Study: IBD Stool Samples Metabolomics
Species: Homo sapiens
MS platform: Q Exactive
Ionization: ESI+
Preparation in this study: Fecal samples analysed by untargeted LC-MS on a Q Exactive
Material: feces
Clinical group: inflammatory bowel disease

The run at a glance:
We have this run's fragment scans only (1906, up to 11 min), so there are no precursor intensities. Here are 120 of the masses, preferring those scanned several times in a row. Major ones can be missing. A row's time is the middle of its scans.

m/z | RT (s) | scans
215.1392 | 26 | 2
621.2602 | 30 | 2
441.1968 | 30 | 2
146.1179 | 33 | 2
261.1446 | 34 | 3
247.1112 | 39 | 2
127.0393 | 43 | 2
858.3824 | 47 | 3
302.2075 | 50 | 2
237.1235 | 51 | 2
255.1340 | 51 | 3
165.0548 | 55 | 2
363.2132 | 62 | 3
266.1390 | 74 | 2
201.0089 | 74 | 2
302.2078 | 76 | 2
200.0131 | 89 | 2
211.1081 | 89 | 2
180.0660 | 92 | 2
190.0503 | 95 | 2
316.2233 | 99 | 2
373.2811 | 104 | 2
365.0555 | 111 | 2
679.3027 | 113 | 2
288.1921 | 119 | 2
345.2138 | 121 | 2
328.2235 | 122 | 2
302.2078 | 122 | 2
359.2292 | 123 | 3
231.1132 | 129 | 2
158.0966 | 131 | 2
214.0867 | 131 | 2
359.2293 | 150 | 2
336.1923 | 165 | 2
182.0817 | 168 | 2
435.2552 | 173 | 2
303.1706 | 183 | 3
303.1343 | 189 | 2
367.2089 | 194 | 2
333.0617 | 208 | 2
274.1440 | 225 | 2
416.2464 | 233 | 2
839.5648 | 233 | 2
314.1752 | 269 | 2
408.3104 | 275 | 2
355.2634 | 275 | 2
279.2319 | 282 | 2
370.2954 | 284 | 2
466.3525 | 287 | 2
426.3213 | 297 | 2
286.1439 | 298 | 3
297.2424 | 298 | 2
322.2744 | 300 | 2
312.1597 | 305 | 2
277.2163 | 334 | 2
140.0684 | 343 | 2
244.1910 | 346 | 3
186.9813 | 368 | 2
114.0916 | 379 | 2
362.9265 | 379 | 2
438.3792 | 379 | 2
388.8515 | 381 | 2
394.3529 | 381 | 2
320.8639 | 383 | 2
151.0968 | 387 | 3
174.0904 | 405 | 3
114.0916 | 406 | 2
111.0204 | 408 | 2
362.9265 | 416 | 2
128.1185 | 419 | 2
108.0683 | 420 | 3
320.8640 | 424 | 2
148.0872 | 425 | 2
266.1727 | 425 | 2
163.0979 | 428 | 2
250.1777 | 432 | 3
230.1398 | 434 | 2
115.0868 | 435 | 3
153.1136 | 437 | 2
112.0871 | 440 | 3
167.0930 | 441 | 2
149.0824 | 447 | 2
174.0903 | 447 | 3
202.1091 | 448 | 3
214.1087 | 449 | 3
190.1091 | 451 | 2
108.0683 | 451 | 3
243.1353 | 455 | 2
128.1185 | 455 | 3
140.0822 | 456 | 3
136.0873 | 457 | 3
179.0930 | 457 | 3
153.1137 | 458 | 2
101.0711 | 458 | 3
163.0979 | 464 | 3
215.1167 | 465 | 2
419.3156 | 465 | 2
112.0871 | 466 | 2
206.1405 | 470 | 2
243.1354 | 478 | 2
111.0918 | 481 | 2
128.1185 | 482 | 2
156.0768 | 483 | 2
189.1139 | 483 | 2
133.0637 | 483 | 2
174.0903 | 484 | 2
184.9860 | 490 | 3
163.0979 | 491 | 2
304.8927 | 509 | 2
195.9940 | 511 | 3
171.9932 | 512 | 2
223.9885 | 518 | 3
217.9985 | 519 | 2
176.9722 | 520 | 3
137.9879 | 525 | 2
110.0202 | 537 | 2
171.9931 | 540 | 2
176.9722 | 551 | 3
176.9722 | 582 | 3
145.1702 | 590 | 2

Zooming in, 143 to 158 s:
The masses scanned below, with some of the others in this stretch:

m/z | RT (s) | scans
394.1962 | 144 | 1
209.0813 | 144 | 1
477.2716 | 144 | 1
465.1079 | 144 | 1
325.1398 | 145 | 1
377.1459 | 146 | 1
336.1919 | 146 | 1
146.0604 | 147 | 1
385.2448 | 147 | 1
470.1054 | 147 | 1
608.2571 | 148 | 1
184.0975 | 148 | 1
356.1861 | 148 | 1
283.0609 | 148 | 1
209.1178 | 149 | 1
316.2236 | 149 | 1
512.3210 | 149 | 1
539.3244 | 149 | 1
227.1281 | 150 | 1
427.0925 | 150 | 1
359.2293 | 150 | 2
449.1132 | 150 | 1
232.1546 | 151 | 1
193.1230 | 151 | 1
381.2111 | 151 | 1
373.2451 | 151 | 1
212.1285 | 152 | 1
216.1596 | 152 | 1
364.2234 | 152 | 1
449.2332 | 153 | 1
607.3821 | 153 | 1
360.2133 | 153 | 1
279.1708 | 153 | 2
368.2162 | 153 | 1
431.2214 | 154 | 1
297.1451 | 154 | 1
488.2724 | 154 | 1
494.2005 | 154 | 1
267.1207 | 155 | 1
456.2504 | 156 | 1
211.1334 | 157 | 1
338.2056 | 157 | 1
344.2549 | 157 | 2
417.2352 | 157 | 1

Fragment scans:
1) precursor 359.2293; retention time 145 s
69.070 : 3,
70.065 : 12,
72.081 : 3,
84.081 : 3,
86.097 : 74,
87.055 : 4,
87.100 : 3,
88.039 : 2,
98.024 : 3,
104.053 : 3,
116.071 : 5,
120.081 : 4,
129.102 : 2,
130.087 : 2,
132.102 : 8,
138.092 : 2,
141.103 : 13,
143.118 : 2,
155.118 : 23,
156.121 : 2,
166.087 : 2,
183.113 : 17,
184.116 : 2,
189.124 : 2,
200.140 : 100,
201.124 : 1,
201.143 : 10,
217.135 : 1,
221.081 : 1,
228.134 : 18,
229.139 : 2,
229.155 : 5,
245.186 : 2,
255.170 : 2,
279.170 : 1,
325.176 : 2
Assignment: Tentatively Asn-Leu-Ile, CCC(C)C(NC(=O)C(CC(C)C)NC(=O)C(N)CC(N)=O)C(=O)O or a related isomer (C16H30N4O5, [M+H]+). Estimated probability 0.52.
Peaks: 229.155 = C11H21N2O3+; 228.134 = C10H18N3O3+; 200.140 = C9H18N3O2+; 183.113 = C9H15N2O2+; 155.118 = C8H15N2O+; 141.103 = C7H13N2O+; 132.102 = C6H14NO2+; 120.081 = C8H10N+; 116.071 = C5H10NO2+; 87.055 = C3H7N2O+; 86.097 = C5H12N+; 70.065 = C4H8N+

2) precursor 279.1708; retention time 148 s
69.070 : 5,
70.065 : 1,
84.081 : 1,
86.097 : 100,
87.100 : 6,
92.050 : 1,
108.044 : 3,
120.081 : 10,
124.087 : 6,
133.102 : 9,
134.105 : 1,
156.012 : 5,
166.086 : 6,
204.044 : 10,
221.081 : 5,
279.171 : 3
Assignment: Likely formula C15H22N2O3 ([M+H]+, ion C15H23N2O3+). Estimated probability 0.98.
Peaks: 279.171 = precursor; 166.086 = C9H12NO2+; 133.102 = C10H13+; 120.081 = C8H10N+; 86.097 = C5H12N+; 69.070 = C5H9+
Possible structures for C15H22N2O3 [M+H]+ (probability): H-Ile-Phe, CCC(C)C(N)C(=O)NC(Cc1ccccc1)C(=O)O, p=0.16; H-Leu-Phe-OH, CC(C)CC(N)C(=O)NC(Cc1ccccc1)C(=O)O, p=0.12; something else, p=0.72

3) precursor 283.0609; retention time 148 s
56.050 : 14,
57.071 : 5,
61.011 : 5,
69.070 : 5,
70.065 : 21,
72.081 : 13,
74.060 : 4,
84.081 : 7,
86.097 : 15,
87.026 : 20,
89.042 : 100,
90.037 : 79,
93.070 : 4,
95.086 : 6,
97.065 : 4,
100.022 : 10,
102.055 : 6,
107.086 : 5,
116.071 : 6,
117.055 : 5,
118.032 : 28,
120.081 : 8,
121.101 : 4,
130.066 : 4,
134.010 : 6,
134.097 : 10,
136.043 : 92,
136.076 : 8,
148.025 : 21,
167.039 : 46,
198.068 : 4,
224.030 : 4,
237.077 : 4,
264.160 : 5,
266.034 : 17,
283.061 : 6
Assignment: Neutral losses: NH3 to 266.034. Fragments with one fitting formula: 136.076 C8H10NO+, 134.097 C9H12N+, 120.081 C8H10N+, 117.055 C5H9O3+, 116.071 C5H10NO2+, 102.055 C4H8NO2+, 86.097 C5H12N+, 84.081 C5H10N+, 72.081 C4H10N+, 70.065 C4H8N+, 69.070 C5H9+, 57.071 C4H9+, 56.050 C3H6N+. Often a marker: 86.097 (leucine or isoleucine immonium), 70.065 (proline immonium); isomers are possible. No formula scored well. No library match.

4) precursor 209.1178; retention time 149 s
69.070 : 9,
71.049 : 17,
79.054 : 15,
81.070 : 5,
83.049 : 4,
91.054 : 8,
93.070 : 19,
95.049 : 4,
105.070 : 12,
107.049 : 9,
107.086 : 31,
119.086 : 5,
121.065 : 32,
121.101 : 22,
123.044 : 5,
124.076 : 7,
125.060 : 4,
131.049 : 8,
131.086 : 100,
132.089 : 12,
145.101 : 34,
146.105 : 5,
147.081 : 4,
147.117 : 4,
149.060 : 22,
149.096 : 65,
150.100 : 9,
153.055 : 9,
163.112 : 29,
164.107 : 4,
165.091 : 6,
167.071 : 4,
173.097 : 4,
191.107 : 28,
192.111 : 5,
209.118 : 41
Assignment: Composition C12H17O3+; not identified further. Estimated probability 1.00.
Peaks: 209.118 = precursor; 191.107 = C12H15O2+ loss of H2O; 167.071 = C9H11O3+ loss of C3H6; 165.091 = C10H13O2+ loss of C2H4O; 163.112 = C11H15O+ loss of CH2O2; 153.055 = C8H9O3+ loss of C4H8; 149.096 = C10H13O+ loss of C2H4O2; 149.060 = C9H9O2+ loss of C3H8O; 147.081 = C10H11O+ loss of C2H6O2; 145.101 = C11H13+ loss of CH2O2 + H2O; 131.086 = C10H11+ loss of C2H6O3; 131.049 = C9H7O+; 125.060 = C7H9O2+ loss of C5H8O; 123.044 = C7H7O2+ loss of C5H10O; 121.101 = C9H13+ loss of C3H4O3; 121.065 = C8H9O+ loss of C4H8O2; 119.086 = C9H11+ loss of C3H6O3; 107.086 = C8H11+; 107.049 = C7H7O+; 105.070 = C8H9+; 95.049 = C6H7O+; 93.070 = C7H9+; 91.054 = C7H7+; 83.049 = C5H7O+; 81.070 = C6H9+; 79.054 = C6H7+; 71.049 = C4H7O+; 69.070 = C5H9+

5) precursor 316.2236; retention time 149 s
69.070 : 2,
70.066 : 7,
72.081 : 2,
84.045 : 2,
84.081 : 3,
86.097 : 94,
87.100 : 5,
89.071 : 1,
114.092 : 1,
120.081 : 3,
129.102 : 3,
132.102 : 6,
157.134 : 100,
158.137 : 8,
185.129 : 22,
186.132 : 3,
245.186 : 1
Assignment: Likely formula C15H29N3O4 ([M+H]+, ion C15H30N3O4+). Estimated probability 1.00.
Peaks: 185.129 = C9H17N2O2+; 157.134 = C8H17N2O+; 132.102 = C6H14NO2+; 86.097 = C5H12N+; 70.066 = C4H8N+
Possible structures for C15H29N3O4 [M+H]+ (probability): Ala-Ile-Ile, CCC(C)C(NC(=O)C(NC(=O)C(C)N)C(C)CC)C(=O)O, p=0.08; Ala-Ile-Leu, CCC(C)C(NC(=O)C(C)N)C(=O)NC(CC(C)C)C(=O)O, p=0.06; Ala-Leu-Ile, CCC(C)C(NC(=O)C(CC(C)C)NC(=O)C(C)N)C(=O)O, p=0.05; Ala-Leu-Leu, CC(C)CC(NC(=O)C(CC(C)C)NC(=O)C(C)N)C(=O)O, p=0.03; something else, p=0.78

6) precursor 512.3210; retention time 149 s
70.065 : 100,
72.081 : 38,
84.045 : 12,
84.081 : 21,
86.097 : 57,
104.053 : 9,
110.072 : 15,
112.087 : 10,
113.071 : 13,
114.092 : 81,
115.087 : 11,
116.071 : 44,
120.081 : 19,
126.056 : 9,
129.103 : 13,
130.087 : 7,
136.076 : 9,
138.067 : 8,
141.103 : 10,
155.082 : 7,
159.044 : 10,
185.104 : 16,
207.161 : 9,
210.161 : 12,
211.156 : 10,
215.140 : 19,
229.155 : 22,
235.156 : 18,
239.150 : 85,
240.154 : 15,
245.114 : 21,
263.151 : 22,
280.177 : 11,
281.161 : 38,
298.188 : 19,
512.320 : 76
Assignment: Likely formula C23H41N7O6 ([M+H]+, ion C23H42N7O6+). Estimated probability 0.76. Class: Carboxylic acids and derivatives.
Peaks: 512.320 = precursor; 298.188 = C13H24N5O3+; 281.161 = C13H21N4O3+; 280.177 = C13H22N5O2+; 263.151 = C13H19N4O2+; 239.150 = C11H19N4O2+; 235.156 = C12H19N4O+; 229.155 = C11H21N2O3+; 215.140 = C10H19N2O3+; 211.156 = C10H19N4O+; 210.161 = C11H20N3O+; 207.161 = C11H19N4+; 185.104 = C7H13N4O2+; 159.044 = C10H7O2+; 155.082 = C7H11N2O2+; 141.103 = C7H13N2O+; 138.067 = C6H8N3O+; 136.076 = C8H10NO+; 130.087 = C6H12NO2+; 129.103 = C6H13N2O+; 126.056 = C6H8NO2+; 120.081 = C8H10N+; 116.071 = C5H10NO2+; 115.087 = C5H11N2O+; 114.092 = C6H12NO+; 113.071 = C5H9N2O+; 112.087 = C5H10N3+; 110.072 = C5H8N3+; 86.097 = C5H12N+; 84.081 = C5H10N+; 84.045 = C4H6NO+; 72.081 = C4H10N+; 70.065 = C4H8N+

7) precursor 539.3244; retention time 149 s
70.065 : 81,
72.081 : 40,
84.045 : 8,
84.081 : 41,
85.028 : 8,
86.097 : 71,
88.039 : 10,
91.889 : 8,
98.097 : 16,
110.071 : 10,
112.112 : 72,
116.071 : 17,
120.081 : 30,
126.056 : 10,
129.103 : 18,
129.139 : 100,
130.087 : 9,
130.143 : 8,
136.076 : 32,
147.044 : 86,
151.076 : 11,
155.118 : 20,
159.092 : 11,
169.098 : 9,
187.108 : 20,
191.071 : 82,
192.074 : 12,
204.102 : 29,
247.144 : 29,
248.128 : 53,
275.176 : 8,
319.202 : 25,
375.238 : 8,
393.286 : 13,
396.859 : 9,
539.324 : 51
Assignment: Likely formula C30H42N4O5 ([M+H]+, ion C30H43N4O5+). Estimated probability 0.80.
Peaks: 539.324 = precursor; 393.286 = C21H37N4O3+; 319.202 = C18H27N2O3+; 275.176 = C16H23N2O2+; 248.128 = C14H18NO3+; 247.144 = C14H19N2O2+; 204.102 = C12H14NO2+; 191.071 = C11H11O3+; 187.108 = C8H15N2O3+; 169.098 = C8H13N2O2+; 159.092 = C10H11N2+; 155.118 = C8H15N2O+; 151.076 = C9H11O2+; 147.044 = C9H7O2+; 136.076 = C8H10NO+; 130.087 = C6H12NO2+; 129.139 = C7H17N2+; 129.103 = C6H13N2O+; 126.056 = C6H8NO2+; 120.081 = C8H10N+; 116.071 = C5H10NO2+; 112.112 = C7H14N+; 110.071 = C5H8N3+; 98.097 = C6H12N+; 88.039 = C3H6NO2+; 86.097 = C5H12N+; 85.028 = C4H5O2+; 84.081 = C5H10N+; 84.045 = C4H6NO+; 72.081 = C4H10N+; 70.065 = C4H8N+
Possible structures for C30H42N4O5 [M+H]+ (probability): COc1ccc(C=CC(=O)N2CCCCNCCCNC(c3ccc(O)cc3)CC(=O)NCCC2)cc1OC (in silico), p=0.11; something else, p=0.89

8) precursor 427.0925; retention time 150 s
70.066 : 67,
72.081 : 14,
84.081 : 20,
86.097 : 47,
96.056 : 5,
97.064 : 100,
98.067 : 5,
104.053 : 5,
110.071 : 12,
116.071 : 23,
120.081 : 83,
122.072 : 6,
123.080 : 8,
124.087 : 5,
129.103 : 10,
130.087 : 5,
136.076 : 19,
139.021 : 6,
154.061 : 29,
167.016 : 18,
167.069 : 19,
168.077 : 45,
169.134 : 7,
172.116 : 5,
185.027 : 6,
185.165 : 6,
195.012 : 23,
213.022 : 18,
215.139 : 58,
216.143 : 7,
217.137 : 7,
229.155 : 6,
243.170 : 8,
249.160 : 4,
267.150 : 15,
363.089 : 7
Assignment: Fragments with one fitting formula: 169.134 C9H17N2O+, 168.077 C7H10N3O2+, 154.061 C6H8N3O2+, 136.076 C8H10NO+, 129.103 C6H13N2O+, 122.072 C6H8N3+, 120.081 C8H10N+, 116.071 C5H10NO2+, 110.071 C5H8N3+, 96.056 C4H6N3+, 86.097 C5H12N+, 84.081 C5H10N+, 72.081 C4H10N+, 70.066 C4H8N+. Often a marker: 136.076 (tyrosine immonium), 120.081 (phenylalanine immonium), 84.081 (lysine or pipecolate immonium); isomers are possible. Candidate ion formulas, none certain: C16H19N4O8S+ 0.37. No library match.

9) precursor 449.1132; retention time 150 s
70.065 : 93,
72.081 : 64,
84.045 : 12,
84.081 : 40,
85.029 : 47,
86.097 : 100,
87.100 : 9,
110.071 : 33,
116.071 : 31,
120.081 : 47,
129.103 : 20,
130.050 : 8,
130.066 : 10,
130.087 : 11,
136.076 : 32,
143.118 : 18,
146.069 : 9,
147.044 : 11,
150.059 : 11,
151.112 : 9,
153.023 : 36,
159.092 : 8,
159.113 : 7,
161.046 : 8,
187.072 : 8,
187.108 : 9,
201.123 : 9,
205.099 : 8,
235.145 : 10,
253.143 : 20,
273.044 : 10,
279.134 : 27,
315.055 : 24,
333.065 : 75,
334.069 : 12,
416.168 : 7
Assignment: Candidate ion formulas, none certain: C19H21N4O7S+ 0.66. If right, neutral C19H20N4O7S, [M+H]+. Assuming C19H21N4O7S+: assigned ions: 333.065 C14H13N4O4S+, 273.044 C12H9N4O2S+, 187.108 C8H15N2O3+, 187.072 C7H11N2O4+, 161.046 C7H5N4O+, 159.113 C7H15N2O2+, 159.092 C10H11N2+, 153.023 C5H5N4S+, 151.112 C10H15O+, 150.059 C5H12NO2S+, 147.044 C9H7O2+, 143.118 C7H15N2O+, 136.076 C8H10NO+, 130.087 C6H12NO2+, 130.066 C9H8N+, 130.050 C5H8NO3+, 129.103 C6H13N2O+, 120.081 C8H10N+, 116.071 C5H10NO2+, 110.071 C5H8N3+, 86.097 C5H12N+, 85.029 C4H5O2+, 84.081 C5H10N+, 84.045 C4H6NO+, 72.081 C4H10N+, 70.065 C4H8N+. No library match.

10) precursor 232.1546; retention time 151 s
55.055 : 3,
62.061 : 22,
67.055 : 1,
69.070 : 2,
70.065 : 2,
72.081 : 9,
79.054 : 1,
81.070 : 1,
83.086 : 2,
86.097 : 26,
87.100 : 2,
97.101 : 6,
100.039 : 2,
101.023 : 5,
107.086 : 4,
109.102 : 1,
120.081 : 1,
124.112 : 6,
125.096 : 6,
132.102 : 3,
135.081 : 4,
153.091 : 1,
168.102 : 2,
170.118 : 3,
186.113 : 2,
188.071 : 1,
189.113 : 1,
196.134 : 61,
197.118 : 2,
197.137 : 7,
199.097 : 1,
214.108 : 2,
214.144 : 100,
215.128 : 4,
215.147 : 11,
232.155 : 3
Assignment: Composition C11H22NO4+; not identified further. Estimated probability 1.00.
Peaks: 232.155 = precursor; 214.144 = C11H20NO3+ loss of H2O; 196.134 = C11H18NO2+ loss of 2 H2O; 125.096 = C8H13O+; 124.112 = C8H14N+; 107.086 = C8H11+; 101.023 = C4H5O3+; 97.101 = C7H13+; 86.097 = C5H12N+; 72.081 = C4H10N+; 62.061 = C2H8NO+

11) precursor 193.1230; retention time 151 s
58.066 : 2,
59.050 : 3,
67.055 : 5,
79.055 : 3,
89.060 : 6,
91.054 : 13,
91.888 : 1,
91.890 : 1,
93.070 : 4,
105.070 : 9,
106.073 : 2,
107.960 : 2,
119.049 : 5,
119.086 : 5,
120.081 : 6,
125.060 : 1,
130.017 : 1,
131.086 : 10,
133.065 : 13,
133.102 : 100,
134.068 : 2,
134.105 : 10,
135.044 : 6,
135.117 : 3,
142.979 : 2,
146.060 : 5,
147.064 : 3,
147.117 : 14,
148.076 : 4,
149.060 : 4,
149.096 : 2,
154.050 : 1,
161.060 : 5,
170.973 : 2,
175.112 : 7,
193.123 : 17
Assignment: Composition C12H17O2+; not identified further. Estimated probability 1.00.
Peaks: 193.123 = precursor; 175.112 = C12H15O+ loss of H2O; 149.060 = C9H9O2+ loss of C3H8; 147.117 = C11H15+ loss of CH2O2; 135.044 = C8H7O2+ loss of C4H10; 133.102 = C10H13+ loss of C2H4O2; 133.065 = C9H9O+ loss of C3H8O; 131.086 = C10H11+ loss of C2H6O2; 119.086 = C9H11+ loss of C3H6O2; 119.049 = C8H7O+ loss of C4H10O; 105.070 = C8H9+ loss of C4H8O2; 91.054 = C7H7+; 67.055 = C5H7+
Possible structures for C12H16O2 [M+H]+ (probability): CC(=O)OC1CC2CC1C1CC=CC21, p=0.21; C=C(C)C1C=CC2(C)OC(=O)CC2C1, p=0.06; something else, p=0.73

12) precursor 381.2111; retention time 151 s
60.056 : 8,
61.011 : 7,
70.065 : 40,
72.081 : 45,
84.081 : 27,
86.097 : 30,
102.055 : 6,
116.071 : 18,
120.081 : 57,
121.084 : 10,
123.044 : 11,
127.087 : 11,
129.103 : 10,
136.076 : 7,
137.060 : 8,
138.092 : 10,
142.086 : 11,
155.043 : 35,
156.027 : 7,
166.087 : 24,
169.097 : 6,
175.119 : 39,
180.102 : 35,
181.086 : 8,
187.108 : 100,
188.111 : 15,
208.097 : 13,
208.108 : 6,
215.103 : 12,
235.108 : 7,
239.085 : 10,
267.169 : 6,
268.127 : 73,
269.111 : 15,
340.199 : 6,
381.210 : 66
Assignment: Comes out with scan 1, and the two masses fit one molecule, C16H30N4O5, as [M+H]+ there and [M+Na]+ here. That would make the ion C16H30N4NaO5+.
Peaks: 381.210 = precursor; 269.111 = C10H18N2NaO5+; 268.127 = C10H19N3NaO4+; 267.169 = C12H24N2NaO3+; 215.103 = C9H15N2O4+; 208.108 = C10H14N3O2+; 208.097 = C11H14NO3+; 187.108 = C8H15N2O3+; 181.086 = C10H13O3+; 180.102 = C10H14NO2+; 175.119 = C6H15N4O2+; 169.097 = C8H13N2O2+; 166.087 = C9H12NO2+; 156.027 = C4H7NNaO4+; 155.043 = C4H8N2NaO3+; 142.086 = C7H12NO2+; 138.092 = C8H12NO+; 137.060 = C8H9O2+; 136.076 = C8H10NO+; 129.103 = C6H13N2O+; 127.087 = C6H11N2O+; 123.044 = C7H7O2+; 120.081 = C8H10N+; 116.071 = C5H10NO2+; 102.055 = C4H8NO2+; 86.097 = C5H12N+; 84.081 = C5H10N+; 72.081 = C4H10N+; 70.065 = C4H8N+

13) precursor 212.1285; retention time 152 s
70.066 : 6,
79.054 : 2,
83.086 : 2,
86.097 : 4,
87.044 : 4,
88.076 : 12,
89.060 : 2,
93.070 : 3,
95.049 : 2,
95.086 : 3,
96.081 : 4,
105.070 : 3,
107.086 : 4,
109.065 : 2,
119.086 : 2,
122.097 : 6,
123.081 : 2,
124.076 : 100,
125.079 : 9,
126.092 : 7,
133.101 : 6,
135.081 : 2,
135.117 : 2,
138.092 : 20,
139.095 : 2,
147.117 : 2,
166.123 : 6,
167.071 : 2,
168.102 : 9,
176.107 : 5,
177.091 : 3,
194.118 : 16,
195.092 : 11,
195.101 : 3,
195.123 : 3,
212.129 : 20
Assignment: Composition C11H18NO3+; not identified further. Estimated probability 1.00.
Peaks: 212.129 = precursor; 194.118 = C11H16NO2+ loss of H2O; 176.107 = C11H14NO+ loss of 2 H2O; 168.102 = C9H14NO2+ loss of C2H4O; 166.123 = C10H16NO+ loss of CH2O2; 138.092 = C8H12NO+ loss of C3H6O2; 133.101 = C10H13+ loss of CH5NO3; 126.092 = C7H12NO+ loss of C4H6O2; 124.076 = C7H10NO+ loss of C4H8O2; 122.097 = C8H12N+ loss of C3H6O3; 88.076 = C4H10NO+; 86.097 = C5H12N+; 70.066 = C4H8N+

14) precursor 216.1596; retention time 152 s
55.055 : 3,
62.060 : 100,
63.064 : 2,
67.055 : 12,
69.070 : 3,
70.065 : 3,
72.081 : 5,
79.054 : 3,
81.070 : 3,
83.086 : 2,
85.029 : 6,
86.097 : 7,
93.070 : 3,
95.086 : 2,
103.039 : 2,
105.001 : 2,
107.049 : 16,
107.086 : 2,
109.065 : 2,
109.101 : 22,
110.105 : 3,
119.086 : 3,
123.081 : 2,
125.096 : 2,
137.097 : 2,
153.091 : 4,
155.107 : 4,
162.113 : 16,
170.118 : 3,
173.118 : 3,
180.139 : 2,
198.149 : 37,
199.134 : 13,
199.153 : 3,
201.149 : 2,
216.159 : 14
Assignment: Likely formula C11H21NO3 ([M+H]+, ion C11H22NO3+). Estimated probability 0.95. Class: Organonitrogen compounds.
Peaks: 216.159 = precursor; 199.134 = C11H19O3+ loss of NH3; 198.149 = C11H20NO2+ loss of H2O; 162.113 = C7H16NO3+ loss of C4H6; 155.107 = C9H15O2+ loss of C2H7NO; 153.091 = C9H13O2+; 109.101 = C8H13+; 107.049 = C7H7O+; 86.097 = C5H12N+; 85.029 = C4H5O2+; 72.081 = C4H10N+; 67.055 = C5H7+; 62.060 = C2H8NO+
Possible structures for C11H21NO3 [M+H]+ (probability): O=CCCCCCCCC(=O)NCCO (in silico), p=0.11; CC(=O)CCCCCCC(=O)NCCO (in silico), p=0.07; something else, p=0.82

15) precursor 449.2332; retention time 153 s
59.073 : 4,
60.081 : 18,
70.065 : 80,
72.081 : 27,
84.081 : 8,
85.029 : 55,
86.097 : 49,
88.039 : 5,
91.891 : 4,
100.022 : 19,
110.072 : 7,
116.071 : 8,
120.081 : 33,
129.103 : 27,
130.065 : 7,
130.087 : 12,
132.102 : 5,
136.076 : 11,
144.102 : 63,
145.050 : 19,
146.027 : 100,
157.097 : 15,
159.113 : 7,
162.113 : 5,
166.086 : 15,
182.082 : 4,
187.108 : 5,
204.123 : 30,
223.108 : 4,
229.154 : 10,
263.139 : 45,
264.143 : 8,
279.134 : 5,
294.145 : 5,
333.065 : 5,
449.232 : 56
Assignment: Fragments with one fitting formula: 159.113 C7H15N2O2+, 157.097 C7H13N2O2+, 145.050 C6H9O4+, 144.102 C7H14NO2+, 136.076 C8H10NO+, 130.087 C6H12NO2+, 130.065 C9H8N+, 129.103 C6H13N2O+, 120.081 C8H10N+, 116.071 C5H10NO2+, 110.072 C5H8N3+, 88.039 C3H6NO2+, 86.097 C5H12N+, 85.029 C4H5O2+, 84.081 C5H10N+, 72.081 C4H10N+, 70.065 C4H8N+, 60.081 C3H10N+. Often a marker: 120.081 (phenylalanine immonium), 86.097 (leucine or isoleucine immonium), 85.029 (the acylcarnitine marker); isomers are possible. No formula scored well. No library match.

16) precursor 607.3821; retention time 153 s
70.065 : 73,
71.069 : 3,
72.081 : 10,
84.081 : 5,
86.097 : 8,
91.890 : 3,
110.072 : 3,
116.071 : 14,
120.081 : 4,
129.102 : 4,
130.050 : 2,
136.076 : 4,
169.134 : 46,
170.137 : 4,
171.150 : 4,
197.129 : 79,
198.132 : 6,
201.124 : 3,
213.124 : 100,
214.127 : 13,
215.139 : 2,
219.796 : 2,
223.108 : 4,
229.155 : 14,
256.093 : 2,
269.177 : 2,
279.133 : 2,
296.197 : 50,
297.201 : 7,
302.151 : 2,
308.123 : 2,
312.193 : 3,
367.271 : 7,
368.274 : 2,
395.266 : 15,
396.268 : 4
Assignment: Tentatively CC(C)C(NC(=O)C1CCCN1)C(=O)NC(C(=O)NC(C(=O)N1CCCC1C(=O)N1CCCC1C(=O)O)C(C)C)C(C)C or a related isomer (C30H50N6O7, [M+H]+). Estimated probability 0.60.
Peaks: 395.266 = C20H35N4O4+; 296.197 = C15H26N3O3+; 229.155 = C11H21N2O3+; 213.124 = C10H17N2O3+; 197.129 = C10H17N2O2+; 169.134 = C9H17N2O+; 136.076 = C8H10NO+; 120.081 = C8H10N+; 116.071 = C5H10NO2+; 86.097 = C5H12N+; 84.081 = C5H10N+; 72.081 = C4H10N+; 70.065 = C4H8N+

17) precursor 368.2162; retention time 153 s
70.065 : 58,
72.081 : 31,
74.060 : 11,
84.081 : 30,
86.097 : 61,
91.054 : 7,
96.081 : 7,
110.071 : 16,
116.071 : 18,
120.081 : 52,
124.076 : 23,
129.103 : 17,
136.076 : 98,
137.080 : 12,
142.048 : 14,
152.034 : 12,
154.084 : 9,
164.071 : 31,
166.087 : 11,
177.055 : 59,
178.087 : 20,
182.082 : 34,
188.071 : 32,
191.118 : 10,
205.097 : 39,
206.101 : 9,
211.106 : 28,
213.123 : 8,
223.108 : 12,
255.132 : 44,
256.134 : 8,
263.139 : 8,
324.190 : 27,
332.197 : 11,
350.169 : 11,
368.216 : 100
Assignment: Likely formula C16H31N3O5 ([M+Na]+, ion C16H31N3NaO5+). This ion alone may not settle the call. Estimated probability 0.79.
Peaks: 368.216 = precursor; 324.190 = C14H27N3NaO4+ loss of C2H4O; 263.139 = C14H19N2O3+; 255.132 = C10H20N2NaO4+; 213.123 = C10H17N2O3+; 211.106 = C8H16N2NaO3+; 191.118 = C11H15N2O+; 188.071 = C11H10NO2+; 182.082 = C9H12NO3+; 178.087 = C10H12NO2+; 177.055 = C10H9O3+; 166.087 = C9H12NO2+; 164.071 = C9H10NO2+; 154.084 = C6H13NNaO2+; 152.034 = C7H6NO3+; 142.048 = C4H9NNaO3+; 136.076 = C8H10NO+; 129.103 = C6H13N2O+; 124.076 = C7H10NO+; 120.081 = C8H10N+; 116.071 = C5H10NO2+; 110.071 = C5H8N3+; 96.081 = C6H10N+; 91.054 = C7H7+; 86.097 = C5H12N+; 84.081 = C5H10N+; 74.060 = C3H8NO+; 72.081 = C4H10N+; 70.065 = C4H8N+

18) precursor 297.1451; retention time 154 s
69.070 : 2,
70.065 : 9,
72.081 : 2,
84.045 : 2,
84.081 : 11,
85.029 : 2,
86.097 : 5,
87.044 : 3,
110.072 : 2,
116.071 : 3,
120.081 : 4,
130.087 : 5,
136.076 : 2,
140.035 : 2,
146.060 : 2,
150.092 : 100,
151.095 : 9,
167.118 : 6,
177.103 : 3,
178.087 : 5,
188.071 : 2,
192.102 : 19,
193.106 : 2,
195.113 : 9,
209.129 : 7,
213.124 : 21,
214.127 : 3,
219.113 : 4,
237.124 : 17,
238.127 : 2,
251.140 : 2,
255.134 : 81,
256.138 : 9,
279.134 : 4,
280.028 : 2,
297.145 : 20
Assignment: Ion formula probably C14H21N2O5+. Estimated probability 0.51.
Peaks: 297.145 = precursor; 255.134 = C12H19N2O4+ loss of C2H2O; 237.124 = C12H17N2O3+ loss of C2H4O2; 219.113 = C12H15N2O2+ loss of C2H6O3; 213.124 = C10H17N2O3+ loss of C4H4O2; 209.129 = C11H17N2O2+ loss of C3H4O3; 195.113 = C10H15N2O2+; 192.102 = C11H14NO2+; 178.087 = C10H12NO2+; 167.118 = C9H15N2O+; 150.092 = C9H12NO+; 130.087 = C6H12NO2+; 120.081 = C8H10N+; 86.097 = C5H12N+; 84.081 = C5H10N+; 70.065 = C4H8N+

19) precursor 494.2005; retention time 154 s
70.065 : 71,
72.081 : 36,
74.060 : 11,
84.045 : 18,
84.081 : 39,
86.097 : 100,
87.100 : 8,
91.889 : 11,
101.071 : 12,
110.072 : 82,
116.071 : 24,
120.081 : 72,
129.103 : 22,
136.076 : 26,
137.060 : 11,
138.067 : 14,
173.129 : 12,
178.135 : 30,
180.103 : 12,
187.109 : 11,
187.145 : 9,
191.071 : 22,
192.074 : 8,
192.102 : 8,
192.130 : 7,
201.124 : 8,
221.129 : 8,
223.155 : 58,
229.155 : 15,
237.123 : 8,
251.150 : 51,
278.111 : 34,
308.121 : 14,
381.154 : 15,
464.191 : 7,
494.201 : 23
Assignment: Likely formula C23H29N5O6 ([M+Na]+, ion C23H29N5NaO6+). This ion alone may not settle the call. Estimated probability 0.80.
Peaks: 494.201 = precursor; 464.191 = C22H27N5NaO5+ loss of CH2O; 381.154 = C18H22N4NaO4+; 237.123 = C12H17N2O3+; 229.155 = C11H21N2O3+; 223.155 = C11H19N4O+; 221.129 = C12H17N2O2+; 192.102 = C11H14NO2+; 191.071 = C11H11O3+; 187.145 = C9H19N2O2+; 187.109 = C8H15N2O3+; 180.103 = C10H14NO2+; 178.135 = C10H16N3+; 173.129 = C8H17N2O2+; 138.067 = C6H8N3O+; 137.060 = C8H9O2+; 136.076 = C8H10NO+; 129.103 = C6H13N2O+; 120.081 = C8H10N+; 116.071 = C5H10NO2+; 110.072 = C5H8N3+; 101.071 = C4H9N2O+; 86.097 = C5H12N+; 84.081 = C5H10N+; 84.045 = C4H6NO+; 74.060 = C3H8NO+; 72.081 = C4H10N+; 70.065 = C4H8N+

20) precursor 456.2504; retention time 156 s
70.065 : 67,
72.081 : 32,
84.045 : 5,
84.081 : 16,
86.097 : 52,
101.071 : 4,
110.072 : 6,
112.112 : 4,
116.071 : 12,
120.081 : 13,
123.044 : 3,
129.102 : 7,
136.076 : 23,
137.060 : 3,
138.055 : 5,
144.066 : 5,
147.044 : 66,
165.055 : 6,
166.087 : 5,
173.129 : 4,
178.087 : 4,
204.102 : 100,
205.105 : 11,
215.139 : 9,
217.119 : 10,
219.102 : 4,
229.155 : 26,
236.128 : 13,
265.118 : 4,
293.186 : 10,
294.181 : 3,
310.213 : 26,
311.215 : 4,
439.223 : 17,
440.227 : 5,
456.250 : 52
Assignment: Ion formula probably C25H34N3O5+. This scan alone may not settle the call. Estimated probability 0.58.
Peaks: 456.250 = precursor; 439.223 = C25H31N2O5+ loss of NH3; 310.213 = C16H28N3O3+; 293.186 = C16H25N2O3+; 236.128 = C13H18NO3+; 229.155 = C11H21N2O3+; 219.102 = C13H15O3+; 217.119 = C9H17N2O4+; 215.139 = C10H19N2O3+; 204.102 = C12H14NO2+; 166.087 = C9H12NO2+; 165.055 = C9H9O3+; 147.044 = C9H7O2+; 144.066 = C6H10NO3+; 138.055 = C7H8NO2+; 136.076 = C8H10NO+; 129.102 = C6H13N2O+; 120.081 = C8H10N+; 116.071 = C5H10NO2+; 110.072 = C5H8N3+; 86.097 = C5H12N+; 84.081 = C5H10N+; 84.045 = C4H6NO+; 72.081 = C4H10N+; 70.065 = C4H8N+

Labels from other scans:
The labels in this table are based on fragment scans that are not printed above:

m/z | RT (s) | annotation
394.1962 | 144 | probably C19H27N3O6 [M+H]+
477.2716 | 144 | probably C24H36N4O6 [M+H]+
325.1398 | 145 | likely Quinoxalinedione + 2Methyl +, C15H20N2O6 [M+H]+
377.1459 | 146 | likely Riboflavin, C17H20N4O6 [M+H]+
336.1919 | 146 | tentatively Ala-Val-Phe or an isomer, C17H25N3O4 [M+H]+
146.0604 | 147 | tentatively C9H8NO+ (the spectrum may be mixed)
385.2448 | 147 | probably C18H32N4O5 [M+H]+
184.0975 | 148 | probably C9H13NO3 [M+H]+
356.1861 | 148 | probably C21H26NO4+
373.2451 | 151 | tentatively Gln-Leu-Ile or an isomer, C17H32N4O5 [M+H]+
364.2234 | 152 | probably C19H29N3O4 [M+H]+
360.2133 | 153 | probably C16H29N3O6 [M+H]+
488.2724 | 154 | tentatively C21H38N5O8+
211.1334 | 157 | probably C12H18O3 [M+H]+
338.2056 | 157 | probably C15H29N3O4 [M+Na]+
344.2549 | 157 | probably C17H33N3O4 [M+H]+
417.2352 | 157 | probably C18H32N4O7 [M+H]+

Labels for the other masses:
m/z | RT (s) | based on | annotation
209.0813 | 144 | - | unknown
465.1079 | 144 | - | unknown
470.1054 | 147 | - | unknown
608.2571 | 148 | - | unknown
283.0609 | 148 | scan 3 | unknown
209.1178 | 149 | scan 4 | C12H17O3+
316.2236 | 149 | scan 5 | probably C15H29N3O4 [M+H]+
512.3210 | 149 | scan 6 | probably C23H41N7O6 [M+H]+
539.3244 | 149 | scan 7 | probably C30H42N4O5 [M+H]+
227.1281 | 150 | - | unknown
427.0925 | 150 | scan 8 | unknown
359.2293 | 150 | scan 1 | tentatively Asn-Leu-Ile or an isomer, C16H30N4O5 [M+H]+
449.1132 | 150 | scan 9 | unknown
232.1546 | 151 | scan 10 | C11H22NO4+
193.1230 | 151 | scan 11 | C12H17O2+
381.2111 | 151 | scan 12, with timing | probably [M+Na]+ of the molecule that gives 359.2293 (tentatively Asn-Leu-Ile or an isomer)
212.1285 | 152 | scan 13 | C11H18NO3+
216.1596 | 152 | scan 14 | probably C11H21NO3 [M+H]+
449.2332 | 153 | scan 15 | unknown
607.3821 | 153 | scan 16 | tentatively CC(C)C(NC(=O)C1CCCN1)C(=O)NC(C(=O)NC(C(=O)N1CCCC1C(=O)N1CCCC1C(=O)O)C(C)C)C(C)C or an isomer, C30H50N6O7 [M+H]+
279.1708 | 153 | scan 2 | probably C15H22N2O3 [M+H]+
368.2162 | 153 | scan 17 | probably C16H31N3O5 [M+Na]+
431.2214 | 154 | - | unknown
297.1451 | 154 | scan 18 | tentatively C14H21N2O5+
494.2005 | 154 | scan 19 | probably C23H29N5O6 [M+Na]+
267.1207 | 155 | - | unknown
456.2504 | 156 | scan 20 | tentatively C25H34N3O5+

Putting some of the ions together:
- At 150 s, 2 masses probably come from one molecule, tentatively Asn-Leu-Ile or an isomer (C16H30N4O5): 359.2293 [M+H]+ and 381.2111 [M+Na]+.